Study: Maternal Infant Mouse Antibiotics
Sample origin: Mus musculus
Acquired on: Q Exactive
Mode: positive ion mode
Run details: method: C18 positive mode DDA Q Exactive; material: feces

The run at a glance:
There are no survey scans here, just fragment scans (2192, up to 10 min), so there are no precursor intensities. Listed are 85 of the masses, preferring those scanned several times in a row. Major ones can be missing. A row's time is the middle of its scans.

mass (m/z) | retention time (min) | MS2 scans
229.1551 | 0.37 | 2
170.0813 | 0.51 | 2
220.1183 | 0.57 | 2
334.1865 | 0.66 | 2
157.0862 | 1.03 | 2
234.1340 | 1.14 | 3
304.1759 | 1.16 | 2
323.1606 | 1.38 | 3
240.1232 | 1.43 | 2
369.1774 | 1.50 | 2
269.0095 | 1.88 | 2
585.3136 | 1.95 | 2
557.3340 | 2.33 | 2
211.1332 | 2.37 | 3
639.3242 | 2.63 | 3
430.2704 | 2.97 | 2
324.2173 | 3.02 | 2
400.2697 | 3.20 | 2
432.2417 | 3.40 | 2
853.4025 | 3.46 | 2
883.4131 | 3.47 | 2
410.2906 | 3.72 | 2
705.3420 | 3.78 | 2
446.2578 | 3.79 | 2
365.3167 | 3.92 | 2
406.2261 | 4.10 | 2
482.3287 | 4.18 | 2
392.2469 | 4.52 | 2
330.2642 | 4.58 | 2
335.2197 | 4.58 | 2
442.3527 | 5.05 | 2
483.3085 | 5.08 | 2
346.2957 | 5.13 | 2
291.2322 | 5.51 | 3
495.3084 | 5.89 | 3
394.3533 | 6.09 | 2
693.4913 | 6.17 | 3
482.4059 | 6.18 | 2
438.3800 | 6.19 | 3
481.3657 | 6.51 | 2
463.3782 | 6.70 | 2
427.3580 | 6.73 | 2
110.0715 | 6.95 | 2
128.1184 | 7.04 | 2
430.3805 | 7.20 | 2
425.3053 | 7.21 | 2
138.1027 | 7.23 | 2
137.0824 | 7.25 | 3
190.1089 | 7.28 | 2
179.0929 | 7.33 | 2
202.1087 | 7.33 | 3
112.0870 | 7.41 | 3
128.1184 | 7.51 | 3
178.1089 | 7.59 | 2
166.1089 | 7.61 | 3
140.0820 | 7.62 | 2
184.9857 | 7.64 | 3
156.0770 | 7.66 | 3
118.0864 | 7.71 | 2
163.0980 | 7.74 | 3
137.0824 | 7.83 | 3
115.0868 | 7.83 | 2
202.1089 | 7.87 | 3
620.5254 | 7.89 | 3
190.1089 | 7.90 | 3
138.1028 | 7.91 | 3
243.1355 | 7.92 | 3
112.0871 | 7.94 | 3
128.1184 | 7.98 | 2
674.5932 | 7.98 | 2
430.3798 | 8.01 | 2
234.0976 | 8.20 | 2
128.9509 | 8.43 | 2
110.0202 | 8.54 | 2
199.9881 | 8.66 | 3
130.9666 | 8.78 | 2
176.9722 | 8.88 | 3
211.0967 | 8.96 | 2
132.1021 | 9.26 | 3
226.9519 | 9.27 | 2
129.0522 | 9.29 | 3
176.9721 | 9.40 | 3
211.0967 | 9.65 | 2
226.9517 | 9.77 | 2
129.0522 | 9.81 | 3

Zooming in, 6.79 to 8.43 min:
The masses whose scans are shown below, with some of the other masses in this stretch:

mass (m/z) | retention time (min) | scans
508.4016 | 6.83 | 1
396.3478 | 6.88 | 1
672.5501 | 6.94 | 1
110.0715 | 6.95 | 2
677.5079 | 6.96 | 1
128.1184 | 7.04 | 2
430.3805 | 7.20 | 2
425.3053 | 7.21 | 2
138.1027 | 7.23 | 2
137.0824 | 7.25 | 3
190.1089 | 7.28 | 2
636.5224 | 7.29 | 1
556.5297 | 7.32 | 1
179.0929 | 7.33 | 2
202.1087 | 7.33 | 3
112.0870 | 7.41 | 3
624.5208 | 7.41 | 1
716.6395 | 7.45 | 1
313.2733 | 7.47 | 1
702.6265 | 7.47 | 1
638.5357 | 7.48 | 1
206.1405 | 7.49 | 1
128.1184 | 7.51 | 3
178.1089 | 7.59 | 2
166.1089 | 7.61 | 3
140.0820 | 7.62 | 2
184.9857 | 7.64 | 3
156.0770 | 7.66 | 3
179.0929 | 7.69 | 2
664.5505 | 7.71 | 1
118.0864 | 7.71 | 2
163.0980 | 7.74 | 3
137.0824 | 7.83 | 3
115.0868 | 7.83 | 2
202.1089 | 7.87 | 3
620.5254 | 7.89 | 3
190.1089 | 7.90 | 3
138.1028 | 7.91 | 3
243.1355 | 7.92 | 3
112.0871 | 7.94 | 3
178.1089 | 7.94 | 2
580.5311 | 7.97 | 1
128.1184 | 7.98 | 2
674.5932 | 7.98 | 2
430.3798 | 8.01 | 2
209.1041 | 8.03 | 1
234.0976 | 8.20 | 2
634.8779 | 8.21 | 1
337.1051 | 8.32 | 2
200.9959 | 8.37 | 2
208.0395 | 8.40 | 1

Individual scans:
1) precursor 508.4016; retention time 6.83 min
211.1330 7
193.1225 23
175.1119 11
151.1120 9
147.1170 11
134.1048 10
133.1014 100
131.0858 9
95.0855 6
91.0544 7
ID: Best ion formula, uncertain: C30H54NO5+. This scan alone may not settle the call. (p = 0.70).
Annotated peaks: 91.0544 C7H7+; 95.0855 C7H11+; 131.0858 C10H11+; 133.1014 C10H13+; 147.1170 C11H15+; 151.1120 C10H15O+; 175.1119 C12H15O+; 193.1225 C12H17O2+; 211.1330 C12H19O3+

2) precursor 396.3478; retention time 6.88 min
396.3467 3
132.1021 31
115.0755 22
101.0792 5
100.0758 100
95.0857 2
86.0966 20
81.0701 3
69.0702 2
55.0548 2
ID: Tentatively the lipid FA 18:1 amide of leucine (C24H45NO3, [M+H]+). (p = 0.68).
Annotated peaks: 86.0966 C5H12N+; 100.0758 C5H10NO+; 115.0755 C6H11O2+; 132.1021 C6H14NO2+; 396.3467 C24H46NO3+ (precursor)

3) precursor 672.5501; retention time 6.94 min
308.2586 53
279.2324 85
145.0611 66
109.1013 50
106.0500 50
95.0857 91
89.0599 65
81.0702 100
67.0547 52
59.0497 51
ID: Low-mass fragments fit 145.0611 C5H9N2O3+, 109.1013 C8H13+, 106.0500 C3H8NO3+, 95.0857 C7H11+, 89.0599 C4H9O2+, 81.0702 C6H9+, 67.0547 C5H7+, 59.0497 C3H7O+. Commonly read as 89.0599 (polyethylene glycol unit), though other structures fit. No formula scored well. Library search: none.

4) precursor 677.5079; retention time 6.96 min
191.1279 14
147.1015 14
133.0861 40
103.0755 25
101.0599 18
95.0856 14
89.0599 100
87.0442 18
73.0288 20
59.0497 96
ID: Best ion formula, uncertain: C37H70N2NaO7+. This ion alone may not settle the call. (p = 0.52).
Annotated peaks: 59.0497 C3H7O+; 73.0288 C3H5O2+; 87.0442 C4H7O2+; 95.0856 C7H11+; 101.0599 C5H9O2+; 103.0755 C5H11O2+; 147.1015 C7H15O3+; 191.1279 C9H19O4+

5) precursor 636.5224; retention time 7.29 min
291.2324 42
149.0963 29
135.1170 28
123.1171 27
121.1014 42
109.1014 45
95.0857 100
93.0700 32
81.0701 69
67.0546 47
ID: Likely formula C38H66O6 ([M+NH4]+, ion C38H70NO6+). (p = 0.85).
Annotated peaks: 67.0546 C5H7+; 81.0701 C6H9+; 93.0700 C7H9+; 95.0857 C7H11+; 109.1014 C8H13+; 123.1171 C9H15+; 135.1170 C10H15+; 149.0963 C10H13O+; 291.2324 C19H31O2+

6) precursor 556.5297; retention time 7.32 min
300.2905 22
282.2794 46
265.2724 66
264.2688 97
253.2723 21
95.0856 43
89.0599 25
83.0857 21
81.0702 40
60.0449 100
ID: Tentatively the lipid Cer 34:0;O3 (C34H69NO4, [M+H]+). (p = 0.68).
Annotated peaks: 60.0449 C2H6NO+; 81.0702 C6H9+; 83.0857 C6H11+; 95.0856 C7H11+; 264.2688 C18H34N+; 282.2794 C18H36NO+; 300.2905 C18H38NO2+

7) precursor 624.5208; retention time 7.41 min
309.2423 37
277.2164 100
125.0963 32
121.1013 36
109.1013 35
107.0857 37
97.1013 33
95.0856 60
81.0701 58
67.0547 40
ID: Likely formula C37H66O6 ([M+NH4]+, ion C37H70NO6+). (p = 0.73).
Annotated peaks: 67.0547 C5H7+; 81.0701 C6H9+; 95.0856 C7H11+; 97.1013 C7H13+; 107.0857 C8H11+; 109.1013 C8H13+; 125.0963 C8H13O+; 277.2164 C18H29O2+; 309.2423 C19H33O3+

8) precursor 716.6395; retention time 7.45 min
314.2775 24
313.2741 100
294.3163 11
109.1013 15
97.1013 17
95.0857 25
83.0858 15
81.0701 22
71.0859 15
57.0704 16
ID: Formula candidates: C42H86NO7+ 0.59. Assuming C42H86NO7+: peaks explained: 313.2741 C19H37O3+, 294.3163 C20H40N+, 109.1013 C8H13+, 97.1013 C7H13+, 95.0857 C7H11+, 83.0858 C6H11+, 81.0701 C6H9+, 71.0859 C5H11+, 57.0704 C4H9+. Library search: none.

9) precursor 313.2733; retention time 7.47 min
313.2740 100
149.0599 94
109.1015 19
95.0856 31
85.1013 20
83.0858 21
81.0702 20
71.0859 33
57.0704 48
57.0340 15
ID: Ion formula C19H37O3+; adduct and structure open. (p = 1.00).
Annotated peaks: 57.0340 C3H5O+; 57.0704 C4H9+; 71.0859 C5H11+; 81.0702 C6H9+; 83.0858 C6H11+; 85.1013 C6H13+; 95.0856 C7H11+; 109.1015 C8H13+; 313.2740 C19H37O3+ (precursor)

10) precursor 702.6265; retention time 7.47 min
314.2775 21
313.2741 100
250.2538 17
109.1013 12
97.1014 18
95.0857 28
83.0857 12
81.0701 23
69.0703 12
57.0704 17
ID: Likely formula C41H80O7 ([M+NH4]+, ion C41H84NO7+). (p = 0.70).
Annotated peaks: 57.0704 C4H9+; 69.0703 C5H9+; 81.0701 C6H9+; 83.0857 C6H11+; 95.0857 C7H11+; 97.1014 C7H13+; 109.1013 C8H13+; 250.2538 C17H32N+; 313.2741 C19H37O3+

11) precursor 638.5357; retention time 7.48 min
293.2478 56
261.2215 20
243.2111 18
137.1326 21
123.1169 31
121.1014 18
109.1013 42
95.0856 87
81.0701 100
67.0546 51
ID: Likely formula C38H68O6 ([M+NH4]+, ion C38H72NO6+). (p = 0.77).
Annotated peaks: 67.0546 C5H7+; 81.0701 C6H9+; 95.0856 C7H11+; 109.1013 C8H13+; 123.1169 C9H15+; 137.1326 C10H17+; 243.2111 C18H27+; 261.2215 C18H29O+; 293.2478 C19H33O2+

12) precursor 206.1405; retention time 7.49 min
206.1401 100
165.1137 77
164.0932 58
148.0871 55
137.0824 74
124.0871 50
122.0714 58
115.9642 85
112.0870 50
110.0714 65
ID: Best ion formula, uncertain: C10H16N5+. (p = 0.68).
Annotated peaks: 110.0714 C5H8N3+ (C5H8N2 lost); 112.0870 C5H10N3+ (C5H6N2 lost); 122.0714 C6H8N3+ (C4H8N2 lost); 124.0871 C6H10N3+ (C4H6N2 lost); 137.0824 C6H9N4+ (C4H7N lost); 148.0871 C8H10N3+ (C2H6N2 lost); 164.0932 C7H10N5+ (C3H6 lost); 165.1137 C8H13N4+ (C2H3N lost); 206.1401 C10H16N5+ (precursor)

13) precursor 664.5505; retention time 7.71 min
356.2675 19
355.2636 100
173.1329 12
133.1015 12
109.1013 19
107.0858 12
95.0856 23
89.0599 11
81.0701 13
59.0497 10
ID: Low-mass fragments fit 173.1329 C13H17+, 133.1015 C10H13+, 109.1013 C8H13+, 107.0858 C8H11+, 95.0856 C7H11+, 89.0599 C4H9O2+, 81.0701 C6H9+, 59.0497 C3H7O+. Formula candidates: C40H74NO6+ 0.29. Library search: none.

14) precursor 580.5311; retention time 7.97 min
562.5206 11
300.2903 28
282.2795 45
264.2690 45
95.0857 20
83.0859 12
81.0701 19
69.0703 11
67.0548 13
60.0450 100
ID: Tentatively the lipid Cer 36:2;O3 (C36H69NO4, [M+H]+). (p = 0.50).
Annotated peaks: 60.0450 C2H6NO+; 67.0548 C5H7+; 69.0703 C5H9+; 81.0701 C6H9+; 83.0859 C6H11+; 95.0857 C7H11+; 264.2690 C18H34N+; 282.2795 C18H36NO+; 300.2903 C18H38NO2+; 562.5206 C36H68NO3+ (H2O lost)

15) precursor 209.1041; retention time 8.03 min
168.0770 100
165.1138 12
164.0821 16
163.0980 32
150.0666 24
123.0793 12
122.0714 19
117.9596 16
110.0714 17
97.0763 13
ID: Best ion formula, uncertain: C9H13N4O2+. This scan alone may not settle the call. (p = 0.85).
Annotated peaks: 97.0763 C5H9N2+ (C4H4N2O2 lost); 110.0714 C5H8N3+ (C4H5NO2 lost); 122.0714 C6H8N3+ (C3H5NO2 lost); 123.0793 C6H9N3+•; 150.0666 C7H8N3O+ (C2H5NO lost); 163.0980 C8H11N4+ (CH2O2 lost); 164.0821 C8H10N3O+ (CH3NO lost); 165.1138 C8H13N4+ (CO2 lost); 168.0770 C7H10N3O2+ (C2H3N lost)

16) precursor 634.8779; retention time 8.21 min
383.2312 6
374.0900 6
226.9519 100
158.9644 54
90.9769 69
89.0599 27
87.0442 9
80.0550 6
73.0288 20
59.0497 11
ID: Likely salt cluster ion. This scan alone may not settle the call. (p = 0.78)

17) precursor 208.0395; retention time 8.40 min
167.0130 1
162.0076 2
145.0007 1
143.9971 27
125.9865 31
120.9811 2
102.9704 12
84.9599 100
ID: Likely calcium adduct ion: CaC7H10N3O2+. (p = 0.80)

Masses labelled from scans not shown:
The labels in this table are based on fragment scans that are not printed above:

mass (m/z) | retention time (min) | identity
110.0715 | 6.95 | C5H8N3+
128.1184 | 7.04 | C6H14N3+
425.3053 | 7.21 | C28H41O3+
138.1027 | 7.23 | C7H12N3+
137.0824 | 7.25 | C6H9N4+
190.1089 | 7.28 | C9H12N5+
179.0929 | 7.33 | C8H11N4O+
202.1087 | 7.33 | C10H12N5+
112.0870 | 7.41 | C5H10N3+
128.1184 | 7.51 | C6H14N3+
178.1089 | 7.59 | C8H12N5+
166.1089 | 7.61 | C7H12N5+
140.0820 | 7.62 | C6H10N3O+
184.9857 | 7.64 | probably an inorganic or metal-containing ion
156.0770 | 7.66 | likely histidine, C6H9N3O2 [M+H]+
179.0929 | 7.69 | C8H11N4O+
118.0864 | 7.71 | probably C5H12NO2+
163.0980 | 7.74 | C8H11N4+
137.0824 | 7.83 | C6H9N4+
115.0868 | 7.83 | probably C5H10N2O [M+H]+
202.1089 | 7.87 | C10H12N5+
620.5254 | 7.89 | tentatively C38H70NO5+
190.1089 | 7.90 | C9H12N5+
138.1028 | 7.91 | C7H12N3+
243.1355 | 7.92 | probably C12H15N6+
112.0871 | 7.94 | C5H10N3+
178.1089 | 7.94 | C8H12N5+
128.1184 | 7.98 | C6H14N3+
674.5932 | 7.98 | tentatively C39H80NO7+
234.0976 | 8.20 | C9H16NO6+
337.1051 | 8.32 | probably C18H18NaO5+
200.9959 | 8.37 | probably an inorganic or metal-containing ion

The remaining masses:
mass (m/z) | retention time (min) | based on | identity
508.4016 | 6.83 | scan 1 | tentatively C30H54NO5+
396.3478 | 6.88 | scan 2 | tentatively FA 18:1 amide of leucine, C24H45NO3 [M+H]+
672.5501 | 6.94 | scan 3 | not assigned
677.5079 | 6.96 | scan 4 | tentatively C37H70N2NaO7+
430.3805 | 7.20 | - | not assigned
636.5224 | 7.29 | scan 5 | probably C38H66O6 [M+NH4]+
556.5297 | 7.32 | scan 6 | tentatively Cer 34:0;O3, C34H69NO4 [M+H]+
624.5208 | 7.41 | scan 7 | probably C37H66O6 [M+NH4]+
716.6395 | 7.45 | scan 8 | not assigned
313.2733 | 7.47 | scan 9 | C19H37O3+
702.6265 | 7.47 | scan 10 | probably C41H80O7 [M+NH4]+
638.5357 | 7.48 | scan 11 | probably C38H68O6 [M+NH4]+
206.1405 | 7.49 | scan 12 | tentatively C10H16N5+
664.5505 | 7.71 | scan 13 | not assigned
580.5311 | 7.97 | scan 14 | tentatively Cer 36:2;O3, C36H69NO4 [M+H]+
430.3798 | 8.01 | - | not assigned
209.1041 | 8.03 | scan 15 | tentatively C9H13N4O2+
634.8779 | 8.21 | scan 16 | probably a salt cluster ion
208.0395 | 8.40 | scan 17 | probably a calcium adduct ion